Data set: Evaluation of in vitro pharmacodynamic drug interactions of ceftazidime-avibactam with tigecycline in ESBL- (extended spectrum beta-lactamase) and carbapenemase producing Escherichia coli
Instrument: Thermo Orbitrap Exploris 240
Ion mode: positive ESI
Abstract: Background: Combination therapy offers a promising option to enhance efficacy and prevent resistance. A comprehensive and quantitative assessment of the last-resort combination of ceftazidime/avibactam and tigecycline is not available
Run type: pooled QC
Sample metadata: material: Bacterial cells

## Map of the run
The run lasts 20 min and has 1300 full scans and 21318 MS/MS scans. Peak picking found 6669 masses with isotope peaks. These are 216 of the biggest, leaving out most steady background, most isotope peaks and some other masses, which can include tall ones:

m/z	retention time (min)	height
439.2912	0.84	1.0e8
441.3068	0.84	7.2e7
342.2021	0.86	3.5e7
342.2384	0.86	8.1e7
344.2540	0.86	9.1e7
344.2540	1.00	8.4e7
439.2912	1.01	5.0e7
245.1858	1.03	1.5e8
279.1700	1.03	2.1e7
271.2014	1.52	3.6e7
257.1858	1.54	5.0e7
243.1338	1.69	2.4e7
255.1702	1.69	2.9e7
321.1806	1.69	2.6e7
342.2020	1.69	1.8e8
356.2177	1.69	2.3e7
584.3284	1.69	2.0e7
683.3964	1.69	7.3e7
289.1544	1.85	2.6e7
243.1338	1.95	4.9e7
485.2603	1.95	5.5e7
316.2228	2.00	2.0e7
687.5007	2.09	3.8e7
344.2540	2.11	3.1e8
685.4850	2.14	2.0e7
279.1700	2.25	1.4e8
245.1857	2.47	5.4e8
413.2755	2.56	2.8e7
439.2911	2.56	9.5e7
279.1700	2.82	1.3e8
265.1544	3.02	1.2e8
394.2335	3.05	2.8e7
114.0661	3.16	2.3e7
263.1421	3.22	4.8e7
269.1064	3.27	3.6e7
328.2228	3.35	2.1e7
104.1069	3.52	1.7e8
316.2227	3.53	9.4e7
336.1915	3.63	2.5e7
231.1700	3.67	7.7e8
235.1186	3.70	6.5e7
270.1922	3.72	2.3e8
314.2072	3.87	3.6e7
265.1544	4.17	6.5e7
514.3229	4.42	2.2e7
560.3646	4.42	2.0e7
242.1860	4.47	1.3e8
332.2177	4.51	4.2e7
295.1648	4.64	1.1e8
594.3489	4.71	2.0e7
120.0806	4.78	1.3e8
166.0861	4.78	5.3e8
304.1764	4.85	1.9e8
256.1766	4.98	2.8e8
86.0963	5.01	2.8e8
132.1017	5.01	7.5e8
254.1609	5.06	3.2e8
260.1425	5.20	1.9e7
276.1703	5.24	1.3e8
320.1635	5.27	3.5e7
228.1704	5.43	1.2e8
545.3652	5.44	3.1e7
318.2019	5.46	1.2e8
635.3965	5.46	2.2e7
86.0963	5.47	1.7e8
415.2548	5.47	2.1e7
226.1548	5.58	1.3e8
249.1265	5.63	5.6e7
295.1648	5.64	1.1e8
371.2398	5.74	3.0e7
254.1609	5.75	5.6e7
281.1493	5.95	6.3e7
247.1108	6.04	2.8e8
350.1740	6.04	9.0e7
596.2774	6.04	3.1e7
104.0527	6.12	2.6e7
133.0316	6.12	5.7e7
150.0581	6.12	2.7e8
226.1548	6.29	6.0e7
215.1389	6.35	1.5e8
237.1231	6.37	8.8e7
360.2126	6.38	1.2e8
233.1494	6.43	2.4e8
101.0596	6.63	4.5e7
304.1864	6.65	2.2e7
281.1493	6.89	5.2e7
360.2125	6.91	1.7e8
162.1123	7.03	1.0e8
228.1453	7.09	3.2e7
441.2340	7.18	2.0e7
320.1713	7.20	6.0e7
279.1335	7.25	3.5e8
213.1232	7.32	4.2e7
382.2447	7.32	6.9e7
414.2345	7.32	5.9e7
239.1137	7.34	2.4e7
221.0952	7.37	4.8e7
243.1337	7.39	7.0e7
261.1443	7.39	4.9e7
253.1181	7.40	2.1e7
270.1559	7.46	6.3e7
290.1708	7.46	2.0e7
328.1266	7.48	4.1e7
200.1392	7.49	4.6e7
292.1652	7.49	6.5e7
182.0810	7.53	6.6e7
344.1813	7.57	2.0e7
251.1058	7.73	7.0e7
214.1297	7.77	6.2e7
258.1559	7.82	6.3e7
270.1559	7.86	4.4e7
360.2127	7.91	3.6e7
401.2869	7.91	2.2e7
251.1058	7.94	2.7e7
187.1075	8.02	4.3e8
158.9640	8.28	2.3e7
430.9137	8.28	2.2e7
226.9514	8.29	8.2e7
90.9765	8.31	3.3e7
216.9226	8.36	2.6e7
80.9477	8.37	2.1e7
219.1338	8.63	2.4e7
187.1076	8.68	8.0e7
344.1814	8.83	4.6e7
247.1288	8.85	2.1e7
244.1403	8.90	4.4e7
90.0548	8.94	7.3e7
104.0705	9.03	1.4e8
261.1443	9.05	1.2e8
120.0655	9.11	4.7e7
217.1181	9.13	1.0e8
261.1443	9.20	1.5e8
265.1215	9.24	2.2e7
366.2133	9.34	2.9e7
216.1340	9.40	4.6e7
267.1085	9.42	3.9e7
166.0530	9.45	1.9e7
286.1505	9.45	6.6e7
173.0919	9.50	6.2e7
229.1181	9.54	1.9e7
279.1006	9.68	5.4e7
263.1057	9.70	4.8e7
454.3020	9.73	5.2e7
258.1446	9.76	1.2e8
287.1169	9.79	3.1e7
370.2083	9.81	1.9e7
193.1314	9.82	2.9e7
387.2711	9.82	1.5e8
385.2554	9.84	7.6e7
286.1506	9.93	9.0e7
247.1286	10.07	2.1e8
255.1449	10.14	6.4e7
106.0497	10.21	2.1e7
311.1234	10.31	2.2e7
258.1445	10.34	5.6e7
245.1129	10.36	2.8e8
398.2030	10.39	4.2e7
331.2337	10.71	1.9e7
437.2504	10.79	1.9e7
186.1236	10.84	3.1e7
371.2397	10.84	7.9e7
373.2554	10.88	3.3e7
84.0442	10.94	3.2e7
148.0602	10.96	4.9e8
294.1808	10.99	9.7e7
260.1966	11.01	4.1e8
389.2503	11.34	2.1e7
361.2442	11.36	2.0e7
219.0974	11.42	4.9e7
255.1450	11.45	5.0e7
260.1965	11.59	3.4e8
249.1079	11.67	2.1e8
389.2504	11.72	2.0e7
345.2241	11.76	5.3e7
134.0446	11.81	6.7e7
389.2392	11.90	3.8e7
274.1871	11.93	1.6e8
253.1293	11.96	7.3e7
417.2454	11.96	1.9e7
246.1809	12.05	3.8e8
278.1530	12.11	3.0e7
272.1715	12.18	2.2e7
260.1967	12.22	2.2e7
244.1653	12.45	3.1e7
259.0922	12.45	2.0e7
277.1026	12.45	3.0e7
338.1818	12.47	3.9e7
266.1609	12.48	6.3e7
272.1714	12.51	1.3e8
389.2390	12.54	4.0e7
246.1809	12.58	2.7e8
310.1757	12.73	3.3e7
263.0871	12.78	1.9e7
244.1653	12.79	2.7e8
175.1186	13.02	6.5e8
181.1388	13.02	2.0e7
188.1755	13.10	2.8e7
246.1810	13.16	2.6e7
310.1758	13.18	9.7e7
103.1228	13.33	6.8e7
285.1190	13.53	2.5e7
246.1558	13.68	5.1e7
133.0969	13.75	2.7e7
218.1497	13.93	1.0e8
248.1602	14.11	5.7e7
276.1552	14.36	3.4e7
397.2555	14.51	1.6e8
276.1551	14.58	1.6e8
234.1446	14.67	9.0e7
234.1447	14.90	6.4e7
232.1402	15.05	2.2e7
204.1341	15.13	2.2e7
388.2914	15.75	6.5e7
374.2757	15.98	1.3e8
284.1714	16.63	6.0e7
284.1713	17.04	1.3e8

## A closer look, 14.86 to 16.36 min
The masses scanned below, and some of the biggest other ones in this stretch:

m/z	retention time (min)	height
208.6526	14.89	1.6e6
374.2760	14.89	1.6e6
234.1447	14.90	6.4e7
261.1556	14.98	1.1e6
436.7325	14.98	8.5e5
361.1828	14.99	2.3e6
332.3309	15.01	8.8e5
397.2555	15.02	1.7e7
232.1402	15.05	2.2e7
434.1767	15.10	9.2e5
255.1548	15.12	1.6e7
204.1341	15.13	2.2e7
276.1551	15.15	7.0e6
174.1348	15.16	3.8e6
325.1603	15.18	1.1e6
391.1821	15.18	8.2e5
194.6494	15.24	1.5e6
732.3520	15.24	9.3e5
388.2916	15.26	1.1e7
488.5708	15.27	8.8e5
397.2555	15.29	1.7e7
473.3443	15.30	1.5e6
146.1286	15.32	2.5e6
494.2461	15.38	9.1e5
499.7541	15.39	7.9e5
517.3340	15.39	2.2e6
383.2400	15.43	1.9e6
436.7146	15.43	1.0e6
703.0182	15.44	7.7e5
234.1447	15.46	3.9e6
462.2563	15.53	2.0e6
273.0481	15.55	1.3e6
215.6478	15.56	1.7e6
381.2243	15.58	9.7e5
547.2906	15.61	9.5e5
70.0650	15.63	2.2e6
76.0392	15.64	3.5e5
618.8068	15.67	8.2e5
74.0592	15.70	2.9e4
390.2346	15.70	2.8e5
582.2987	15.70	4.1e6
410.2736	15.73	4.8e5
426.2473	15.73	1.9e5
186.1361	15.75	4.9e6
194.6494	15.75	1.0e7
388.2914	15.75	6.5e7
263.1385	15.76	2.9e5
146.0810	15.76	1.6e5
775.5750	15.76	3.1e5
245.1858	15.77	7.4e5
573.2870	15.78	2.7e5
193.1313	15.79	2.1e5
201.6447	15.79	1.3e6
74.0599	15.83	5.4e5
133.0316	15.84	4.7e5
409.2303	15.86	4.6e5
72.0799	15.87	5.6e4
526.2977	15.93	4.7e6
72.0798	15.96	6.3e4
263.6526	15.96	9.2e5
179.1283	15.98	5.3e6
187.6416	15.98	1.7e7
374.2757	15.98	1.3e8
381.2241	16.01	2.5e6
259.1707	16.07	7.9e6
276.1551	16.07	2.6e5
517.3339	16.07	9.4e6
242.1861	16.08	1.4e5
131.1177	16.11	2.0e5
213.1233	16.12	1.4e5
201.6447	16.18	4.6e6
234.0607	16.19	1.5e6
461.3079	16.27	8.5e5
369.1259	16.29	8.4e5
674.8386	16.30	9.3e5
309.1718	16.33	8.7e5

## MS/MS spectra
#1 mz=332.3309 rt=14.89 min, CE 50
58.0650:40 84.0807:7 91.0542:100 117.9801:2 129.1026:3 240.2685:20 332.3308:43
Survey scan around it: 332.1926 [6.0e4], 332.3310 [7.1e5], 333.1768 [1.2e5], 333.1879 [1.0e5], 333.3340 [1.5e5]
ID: Composition C23H42N+; not identified further. Estimated probability 1.00. Likely class: Benzene and substituted derivatives.
Peaks: 58.0650 C3H8N+; 84.0807 C5H10N+; 91.0542 C7H7+; 240.2685 C16H34N+; 332.3308 C23H42N+ precursor

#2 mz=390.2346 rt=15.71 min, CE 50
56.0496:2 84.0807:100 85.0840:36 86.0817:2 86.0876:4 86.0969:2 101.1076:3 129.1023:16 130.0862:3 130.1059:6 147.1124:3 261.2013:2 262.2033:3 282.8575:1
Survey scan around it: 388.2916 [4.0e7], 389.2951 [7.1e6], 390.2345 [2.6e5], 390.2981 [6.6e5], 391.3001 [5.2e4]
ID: Tentatively aspartyllysyllysine, NCCCCC(NC(=O)C(CCCCN)NC(=O)C(N)CC(=O)O)C(=O)O or a related isomer (C16H31N5O6, [M+H]+). Estimated probability 0.51. The spectrum may be mixed.
Peaks: 84.0807 C5H10N+; 129.1023 C6H13N2O+

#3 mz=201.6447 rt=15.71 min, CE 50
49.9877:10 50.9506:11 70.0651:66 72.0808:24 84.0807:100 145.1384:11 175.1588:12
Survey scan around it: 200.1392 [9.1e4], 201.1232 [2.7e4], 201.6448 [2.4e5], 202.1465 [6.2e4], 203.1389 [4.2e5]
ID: No confident match or formula.

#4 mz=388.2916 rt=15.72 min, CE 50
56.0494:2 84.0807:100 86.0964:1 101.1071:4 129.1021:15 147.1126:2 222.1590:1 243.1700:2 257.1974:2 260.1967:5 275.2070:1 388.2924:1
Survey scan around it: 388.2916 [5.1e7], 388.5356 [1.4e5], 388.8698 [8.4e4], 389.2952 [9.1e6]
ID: C18H38N5O4+; most likely C18H37N5O4 as [M+H]+. No structure assigned. Estimated probability 0.98.
Ranked candidates for C18H37N5O4 [M+H]+: lysylleucyllysine, CC(C)CC(NC(=O)C(N)CCCCN)C(=O)NC(CCCCN)C(=O)O, p=0.13; leucyllysyllysine, CC(C)CC(N)C(=O)NC(CCCCN)C(=O)NC(CCCCN)C(=O)O, p=0.04; lysylisoleucyllysine, CCC(C)C(NC(=O)C(N)CCCCN)C(=O)NC(CCCCN)C(=O)O, p=0.04; other, p=0.79
Peaks: 84.0807 C5H10N+; 129.1021 C6H13N2O+; 260.1967 C12H26N3O3+; 388.2924 C18H38N5O4+ precursor

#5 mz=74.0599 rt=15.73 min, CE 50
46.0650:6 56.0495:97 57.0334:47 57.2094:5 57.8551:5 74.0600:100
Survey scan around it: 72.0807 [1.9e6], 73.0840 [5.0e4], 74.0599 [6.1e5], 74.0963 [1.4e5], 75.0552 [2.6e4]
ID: C3H8NO+; most likely C3H7NO as [M+H]+. No structure assigned. Estimated probability 0.89.
Ranked candidates for C3H7NO [M+H]+: Aminoacetone, CC(=O)CN, p=0.39; Propanamide, CCC(N)=O, p=0.09; 2-aminoprop-2-en-1-ol, C=C(N)CO, p=0.03; other, p=0.49
Peaks: 46.0650 C2H8N+; 56.0495 C3H6N+; 57.0334 C3H5O+; 74.0600 C3H8NO+ precursor

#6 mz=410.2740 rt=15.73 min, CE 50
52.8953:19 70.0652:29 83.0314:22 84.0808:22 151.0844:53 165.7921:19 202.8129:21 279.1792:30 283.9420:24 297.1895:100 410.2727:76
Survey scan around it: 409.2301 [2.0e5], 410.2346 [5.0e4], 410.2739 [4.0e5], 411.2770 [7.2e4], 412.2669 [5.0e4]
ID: Elutes with scan 4, and together they fit one molecule, C18H37N5O4, as [M+H]+ there and [M+Na]+ here. So this ion is probably C18H37N5NaO4+.
Ranked candidates for C18H37N5O4 [M+Na]+: Lys-Lys-Ile, CCC(C)C(NC(=O)C(CCCCN)NC(=O)C(N)CCCCN)C(=O)O, p=0.11; Lys-Lys-Leu, CC(C)CC(NC(=O)C(CCCCN)NC(=O)C(N)CCCCN)C(=O)O, p=0.04; other, p=0.85
Peaks: 70.0652 C4H8N+; 84.0808 C5H10N+; 151.0844 C6H12N2NaO+; 279.1792 C12H24N4NaO2+; 297.1895 C12H26N4NaO3+; 410.2727 C18H37N5NaO4+ precursor

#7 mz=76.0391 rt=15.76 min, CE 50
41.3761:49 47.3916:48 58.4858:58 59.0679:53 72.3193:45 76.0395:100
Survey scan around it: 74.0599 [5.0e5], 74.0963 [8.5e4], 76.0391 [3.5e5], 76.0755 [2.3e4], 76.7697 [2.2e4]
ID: Best ion formula, uncertain: C2H6NO2+. A better scan would help confirm this. Much of the strong signal is not assigned to this ion.

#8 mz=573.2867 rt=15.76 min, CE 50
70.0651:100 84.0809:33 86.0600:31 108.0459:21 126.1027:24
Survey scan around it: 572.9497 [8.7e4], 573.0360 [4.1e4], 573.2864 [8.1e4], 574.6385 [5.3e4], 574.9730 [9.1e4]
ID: Best ion formula, uncertain: C22H42N6NaO10+. This ion alone may not settle the call. Estimated probability 0.71. The spectrum may be mixed.
Peaks: 70.0651 C4H8N+; 84.0809 C5H10N+; 86.0600 C4H8NO+; 126.1027 C6H12N3+

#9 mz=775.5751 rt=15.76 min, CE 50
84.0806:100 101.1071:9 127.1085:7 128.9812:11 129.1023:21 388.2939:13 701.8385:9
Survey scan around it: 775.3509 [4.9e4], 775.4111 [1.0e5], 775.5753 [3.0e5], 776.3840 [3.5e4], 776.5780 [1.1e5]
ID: Elutes with scan 4, and together they fit one molecule, C18H37N5O4, as [M+H]+ there and [2M+H]+ here. That would make the ion C36H75N10O8+.
Peaks: 84.0806 C5H10N+; 101.1071 C5H13N2+; 128.9812 C4HO5+; 129.1023 C6H13N2O+

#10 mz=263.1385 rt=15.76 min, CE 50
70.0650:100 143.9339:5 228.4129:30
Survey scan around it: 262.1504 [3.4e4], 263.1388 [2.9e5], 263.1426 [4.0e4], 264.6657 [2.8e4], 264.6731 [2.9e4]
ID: C14H19N2O3+; most likely C14H18N2O3 as [M+H]+. No structure assigned. A better scan would help confirm this. Estimated probability 0.82.
Peaks: 70.0650 C4H8N+

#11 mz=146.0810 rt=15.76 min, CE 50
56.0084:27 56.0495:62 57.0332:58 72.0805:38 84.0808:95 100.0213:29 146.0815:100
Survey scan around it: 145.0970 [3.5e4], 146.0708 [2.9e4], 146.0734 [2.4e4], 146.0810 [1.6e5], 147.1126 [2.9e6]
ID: C6H12NO3+; most likely C6H11NO3 as [M+H]+. No structure assigned. Estimated probability 0.84.
Peaks: 56.0495 C3H6N+; 57.0332 C3H5O+; 72.0805 C4H10N+; 84.0808 C5H10N+; 146.0815 C6H12NO3+ precursor

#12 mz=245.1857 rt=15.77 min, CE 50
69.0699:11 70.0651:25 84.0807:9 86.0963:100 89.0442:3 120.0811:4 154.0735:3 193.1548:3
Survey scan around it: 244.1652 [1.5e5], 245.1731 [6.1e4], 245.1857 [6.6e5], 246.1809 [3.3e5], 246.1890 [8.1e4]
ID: Tentatively H-Leu-Ile-OH, CCC(C)C(NC(=O)C(N)CC(C)C)C(=O)O or a related isomer (C12H24N2O3, [M+H]+). Estimated probability 0.57. Likely class: Carboxylic acids and derivatives.
Peaks: 69.0699 C5H9+; 70.0651 C4H8N+; 84.0807 C5H10N+; 86.0963 C5H12N+; 120.0811 C8H10N+

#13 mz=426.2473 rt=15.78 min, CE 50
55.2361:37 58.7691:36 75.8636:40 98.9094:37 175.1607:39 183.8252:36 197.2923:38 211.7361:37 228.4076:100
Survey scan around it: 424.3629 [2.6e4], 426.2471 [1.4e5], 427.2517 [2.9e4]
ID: Elutes with scan 4, and the two masses fit one molecule, C18H37N5O4, as [M+H]+ there and [M+K]+ here. So this ion is probably C18H37KN5O4+.

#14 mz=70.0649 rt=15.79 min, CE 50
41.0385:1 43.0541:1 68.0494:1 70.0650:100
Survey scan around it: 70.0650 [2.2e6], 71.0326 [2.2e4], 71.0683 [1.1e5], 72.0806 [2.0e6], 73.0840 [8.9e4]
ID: Composition C4H8N+; not identified further. Estimated probability 0.99.
Peaks: 41.0385 C3H5+; 43.0541 C3H7+; 70.0650 C4H8N+ precursor

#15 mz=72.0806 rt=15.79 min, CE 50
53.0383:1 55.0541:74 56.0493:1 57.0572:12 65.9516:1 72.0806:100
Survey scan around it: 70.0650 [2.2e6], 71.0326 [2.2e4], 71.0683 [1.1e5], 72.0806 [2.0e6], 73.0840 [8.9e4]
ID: Composition C4H10N+; not identified further. May be an in-source fragment. Estimated probability 1.00.
Peaks: 55.0541 C4H7+; 72.0806 C4H10N+ precursor

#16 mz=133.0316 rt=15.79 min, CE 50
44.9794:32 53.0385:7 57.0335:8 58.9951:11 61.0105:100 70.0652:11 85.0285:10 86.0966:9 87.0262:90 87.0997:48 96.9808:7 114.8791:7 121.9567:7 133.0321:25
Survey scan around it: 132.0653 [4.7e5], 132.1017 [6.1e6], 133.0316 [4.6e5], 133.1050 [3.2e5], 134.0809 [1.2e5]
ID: Neutral losses: CH2O2 to 87.0262. Fragments with one fitting formula: 85.0285 C4H5O2+, 57.0335 C3H5O+, 53.0385 C4H5+.

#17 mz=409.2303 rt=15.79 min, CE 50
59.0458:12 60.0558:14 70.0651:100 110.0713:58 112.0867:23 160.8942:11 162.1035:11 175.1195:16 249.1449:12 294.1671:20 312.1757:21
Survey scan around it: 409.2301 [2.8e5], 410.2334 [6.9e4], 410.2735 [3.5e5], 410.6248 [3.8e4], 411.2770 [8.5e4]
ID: C17H29N8O4+; most likely C17H28N8O4 as [M+H]+. No structure assigned. Estimated probability 0.95.
Ranked candidates for C17H28N8O4 [M+H]+: NC(N)=NCCCC(NC(=O)C(Cc1cnc[nH]1)NC(=O)C1CCCN1)C(=O)O, p=0.16; NC(N)=NCCCC(N)C(=O)NC(Cc1cnc[nH]1)C(=O)N1CCCC1C(=O)O, p=0.08; other, p=0.76
Peaks: 70.0651 C4H8N+; 110.0713 C5H8N3+; 112.0867 C5H10N3+; 162.1035 C11H14O+•; 175.1195 C6H15N4O2+; 249.1449 C11H17N6O+; 294.1671 C12H20N7O2+

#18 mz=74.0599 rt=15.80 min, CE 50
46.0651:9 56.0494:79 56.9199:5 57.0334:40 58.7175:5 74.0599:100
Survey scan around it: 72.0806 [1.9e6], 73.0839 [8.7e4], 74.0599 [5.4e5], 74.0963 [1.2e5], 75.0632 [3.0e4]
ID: C3H8NO+; most likely C3H7NO as [M+H]+. No structure assigned. Estimated probability 0.89.
Ranked candidates for C3H7NO [M+H]+: Aminoacetone, CC(=O)CN, p=0.39; Propanamide, CCC(N)=O, p=0.09; 2-aminoprop-2-en-1-ol, C=C(N)CO, p=0.03; other, p=0.49
Peaks: 46.0651 C2H8N+; 56.0494 C3H6N+; 57.0334 C3H5O+; 74.0599 C3H8NO+ precursor

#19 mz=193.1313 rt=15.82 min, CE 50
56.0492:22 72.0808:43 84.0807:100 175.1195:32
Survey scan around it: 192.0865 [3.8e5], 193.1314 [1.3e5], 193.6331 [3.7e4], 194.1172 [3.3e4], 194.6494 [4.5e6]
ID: C9H18N2NaO+; most likely C9H18N2O as [M+Na]+. No structure assigned. This ion alone may not settle the call. Estimated probability 0.71.
Peaks: 56.0492 C3H6N+; 72.0808 C4H10N+; 84.0807 C5H10N+; 175.1195 C9H16N2Na+

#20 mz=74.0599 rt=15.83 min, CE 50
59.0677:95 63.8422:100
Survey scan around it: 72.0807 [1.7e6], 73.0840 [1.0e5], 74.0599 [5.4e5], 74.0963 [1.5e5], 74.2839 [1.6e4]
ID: Composition C3H8NO+; not identified further. A better scan would help confirm this. Much of the strong signal is not assigned to this ion.

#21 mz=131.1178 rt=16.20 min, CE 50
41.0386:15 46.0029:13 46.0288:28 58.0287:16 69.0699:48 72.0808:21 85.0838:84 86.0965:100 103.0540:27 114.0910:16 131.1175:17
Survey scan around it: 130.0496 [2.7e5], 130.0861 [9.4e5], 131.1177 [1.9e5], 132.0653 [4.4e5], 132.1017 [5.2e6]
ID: C6H15N2O+; most likely C6H14N2O as [M+H]+. No structure assigned. Estimated probability 0.96.
Ranked candidates for C6H14N2O [M+H]+: N-(5-aminopentyl)formamide, NCCCCCNC=O, p=0.45; other, p=0.55
Peaks: 41.0386 C3H5+; 46.0288 CH4NO+; 58.0287 C2H4NO+; 69.0699 C5H9+; 72.0808 C4H10N+; 86.0965 C5H12N+; 114.0910 C6H12NO+; 131.1175 C6H15N2O+ precursor

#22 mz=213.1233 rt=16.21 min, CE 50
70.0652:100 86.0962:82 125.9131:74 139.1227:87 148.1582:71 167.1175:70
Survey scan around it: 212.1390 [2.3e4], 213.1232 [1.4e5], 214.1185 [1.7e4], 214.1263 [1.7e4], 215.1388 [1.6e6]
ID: C10H17N2O3+; most likely C10H16N2O3 as [M+H]+. No structure assigned. Estimated probability 0.94.
Ranked candidates for C10H16N2O3 [M+H]+: Pro-Pro, O=C(O)C1CCCN1C(=O)C1CCCN1, p=0.32; other, p=0.68
Peaks: 70.0652 C4H8N+; 86.0962 C5H12N+; 139.1227 C8H15N2+; 167.1175 C9H15N2O+

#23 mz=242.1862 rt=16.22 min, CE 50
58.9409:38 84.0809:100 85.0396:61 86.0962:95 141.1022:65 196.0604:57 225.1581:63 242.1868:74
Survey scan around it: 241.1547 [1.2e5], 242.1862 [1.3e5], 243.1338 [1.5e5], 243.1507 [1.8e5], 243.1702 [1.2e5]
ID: C12H24N3O2+; most likely C12H23N3O2 as [M+H]+. No structure assigned. Estimated probability 0.87.
Ranked candidates for C12H23N3O2 [M+H]+: 3-(4-aminobutyl)-6-(2-methylpropyl)piperazine-2,5-dione, CC(C)CC1NC(=O)C(CCCCN)NC1=O, p=0.34; 3-(4-aminobutyl)-6-[(2S)-butan-2-yl]piperazine-2,5-dione, CCC(C)C1NC(=O)C(CCCCN)NC1=O (in silico), p=0.05; other, p=0.61
Peaks: 84.0809 C5H10N+; 85.0396 C3H5N2O+; 86.0962 C5H12N+; 141.1022 C7H13N2O+; 242.1868 C12H24N3O2+ precursor

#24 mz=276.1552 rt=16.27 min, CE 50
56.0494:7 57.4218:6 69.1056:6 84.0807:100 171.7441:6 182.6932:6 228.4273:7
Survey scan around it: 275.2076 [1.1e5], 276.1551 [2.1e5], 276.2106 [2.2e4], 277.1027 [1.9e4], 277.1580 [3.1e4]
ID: C11H22N3O5+; most likely C11H21N3O5 as [M+H]+. No structure assigned. A better scan would help confirm this. Estimated probability 0.77.
Ranked candidates for C11H21N3O5 [M+H]+: lysylglutamic acid, NCCCCC(N)C(=O)NC(CCC(=O)O)C(=O)O, p=0.34; gamma-Glutamyllysine, NCCCCC(NC(=O)CCC(N)C(=O)O)C(=O)O, p=0.10; other, p=0.56
Peaks: 56.0494 C3H6N+; 84.0807 C5H10N+

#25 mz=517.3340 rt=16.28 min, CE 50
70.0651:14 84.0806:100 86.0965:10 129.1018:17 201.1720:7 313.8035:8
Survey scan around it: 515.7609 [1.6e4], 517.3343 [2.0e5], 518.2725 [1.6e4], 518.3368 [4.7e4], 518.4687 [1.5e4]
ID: C23H45N6O7+; most likely C23H44N6O7 as [M+H]+. No structure assigned. Estimated probability 0.97. Likely class: Polypeptides.
Peaks: 70.0651 C4H8N+; 84.0806 C5H10N+; 86.0965 C5H12N+; 129.1018 C6H13N2O+

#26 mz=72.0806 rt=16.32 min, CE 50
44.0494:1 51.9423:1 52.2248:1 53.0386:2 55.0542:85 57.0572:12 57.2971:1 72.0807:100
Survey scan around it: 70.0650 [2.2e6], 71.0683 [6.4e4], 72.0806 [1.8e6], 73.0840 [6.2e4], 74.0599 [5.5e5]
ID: Composition C4H10N+; not identified further. May be an in-source fragment. Estimated probability 1.00.
Peaks: 55.0542 C4H7+; 72.0807 C4H10N+ precursor

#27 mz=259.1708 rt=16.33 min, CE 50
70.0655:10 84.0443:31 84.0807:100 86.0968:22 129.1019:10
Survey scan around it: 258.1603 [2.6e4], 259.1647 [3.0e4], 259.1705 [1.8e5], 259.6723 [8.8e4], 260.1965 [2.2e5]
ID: No annotation.

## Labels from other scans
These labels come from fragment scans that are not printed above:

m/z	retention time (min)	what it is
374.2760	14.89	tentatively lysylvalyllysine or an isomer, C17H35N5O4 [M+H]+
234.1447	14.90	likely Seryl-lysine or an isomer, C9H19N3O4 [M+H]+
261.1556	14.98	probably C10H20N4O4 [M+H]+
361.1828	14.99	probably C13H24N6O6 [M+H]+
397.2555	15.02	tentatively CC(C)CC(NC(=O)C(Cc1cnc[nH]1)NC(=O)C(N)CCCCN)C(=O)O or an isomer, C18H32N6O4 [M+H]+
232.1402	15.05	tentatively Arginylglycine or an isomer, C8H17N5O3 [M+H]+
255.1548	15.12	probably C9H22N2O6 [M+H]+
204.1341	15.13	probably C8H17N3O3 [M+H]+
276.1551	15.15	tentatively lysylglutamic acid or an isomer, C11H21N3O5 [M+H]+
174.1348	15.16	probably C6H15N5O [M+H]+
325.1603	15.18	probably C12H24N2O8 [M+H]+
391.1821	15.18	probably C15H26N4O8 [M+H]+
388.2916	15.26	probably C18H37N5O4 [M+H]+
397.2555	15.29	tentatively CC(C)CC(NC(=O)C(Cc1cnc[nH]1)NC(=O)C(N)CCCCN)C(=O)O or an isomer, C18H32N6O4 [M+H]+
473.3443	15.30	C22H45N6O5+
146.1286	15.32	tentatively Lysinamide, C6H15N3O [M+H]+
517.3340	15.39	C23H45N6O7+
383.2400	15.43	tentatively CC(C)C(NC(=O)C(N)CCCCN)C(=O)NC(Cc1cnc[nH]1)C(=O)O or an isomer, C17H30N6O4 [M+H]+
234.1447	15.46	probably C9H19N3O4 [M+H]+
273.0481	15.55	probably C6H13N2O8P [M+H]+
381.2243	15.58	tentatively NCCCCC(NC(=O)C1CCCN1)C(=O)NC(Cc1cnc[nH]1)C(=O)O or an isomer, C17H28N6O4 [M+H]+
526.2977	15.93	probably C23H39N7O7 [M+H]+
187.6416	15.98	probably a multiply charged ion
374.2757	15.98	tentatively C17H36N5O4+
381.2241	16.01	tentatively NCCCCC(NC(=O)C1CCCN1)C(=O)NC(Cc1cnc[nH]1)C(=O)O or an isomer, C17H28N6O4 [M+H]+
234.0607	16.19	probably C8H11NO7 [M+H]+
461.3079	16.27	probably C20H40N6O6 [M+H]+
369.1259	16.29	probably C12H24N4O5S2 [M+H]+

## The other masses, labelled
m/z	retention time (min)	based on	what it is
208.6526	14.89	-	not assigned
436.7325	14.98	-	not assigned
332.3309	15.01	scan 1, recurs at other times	C23H42N+ (perhaps background, or a peak's tail)
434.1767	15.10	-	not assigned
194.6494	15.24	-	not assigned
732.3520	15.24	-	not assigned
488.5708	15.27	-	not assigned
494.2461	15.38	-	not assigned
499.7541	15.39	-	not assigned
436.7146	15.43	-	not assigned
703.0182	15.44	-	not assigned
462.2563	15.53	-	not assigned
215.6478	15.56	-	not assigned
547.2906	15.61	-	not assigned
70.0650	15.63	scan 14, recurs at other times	C4H8N+ (perhaps background, or a peak's tail)
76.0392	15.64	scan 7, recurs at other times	tentatively C2H6NO2+ (the spectrum may be mixed) (perhaps background, or a peak's tail)
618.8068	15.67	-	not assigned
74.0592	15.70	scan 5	probably C3H7NO [M+H]+
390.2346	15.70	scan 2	tentatively aspartyllysyllysine or an isomer, C16H31N5O6 [M+H]+ (the spectrum may be mixed)
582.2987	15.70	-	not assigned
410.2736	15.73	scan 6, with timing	probably [M+Na]+ of the molecule that gives 388.2914 (C18H37N5O4)
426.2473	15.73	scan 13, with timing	probably [M+K]+ of the molecule that gives 388.2914 (C18H37N5O4)
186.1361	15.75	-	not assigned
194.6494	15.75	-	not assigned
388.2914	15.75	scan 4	probably C18H37N5O4 [M+H]+
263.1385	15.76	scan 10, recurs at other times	probably C14H18N2O3 [M+H]+ (perhaps background, or a peak's tail)
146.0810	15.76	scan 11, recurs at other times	probably C6H11NO3 [M+H]+ (perhaps background, or a peak's tail)
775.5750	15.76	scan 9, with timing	probably [2M+H]+ of the molecule that gives 388.2914 (C18H37N5O4)
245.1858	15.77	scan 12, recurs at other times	tentatively H-Leu-Ile-OH or an isomer, C12H24N2O3 [M+H]+ (perhaps background, or a peak's tail)
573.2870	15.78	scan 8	tentatively C22H42N6NaO10+ (the spectrum may be mixed)
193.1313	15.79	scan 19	probably C9H18N2O [M+Na]+
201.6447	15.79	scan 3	not assigned
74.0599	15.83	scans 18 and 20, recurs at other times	probably C3H7NO [M+H]+ (perhaps background, or a peak's tail)
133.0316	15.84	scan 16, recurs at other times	not assigned (perhaps background, or a peak's tail)
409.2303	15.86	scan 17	probably C17H28N8O4 [M+H]+
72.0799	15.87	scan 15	C4H10N+
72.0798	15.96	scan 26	C4H10N+
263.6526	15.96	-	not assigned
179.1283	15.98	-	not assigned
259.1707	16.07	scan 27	not assigned
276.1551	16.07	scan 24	probably C11H21N3O5 [M+H]+
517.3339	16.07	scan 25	probably C23H44N6O7 [M+H]+
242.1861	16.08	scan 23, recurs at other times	probably C12H23N3O2 [M+H]+ (perhaps background, or a peak's tail)
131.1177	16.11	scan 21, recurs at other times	probably C6H14N2O [M+H]+ (perhaps background, or a peak's tail)
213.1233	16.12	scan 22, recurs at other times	probably C10H16N2O3 [M+H]+ (perhaps background, or a peak's tail)
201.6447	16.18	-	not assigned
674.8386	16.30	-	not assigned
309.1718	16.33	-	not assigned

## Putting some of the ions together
- At 15.75 min, 4 masses probably come from one molecule, C18H37N5O4: 388.2914 [M+H]+, 410.2736 [M+Na]+, 426.2473 [M+K]+ and 775.5750 [2M+H]+.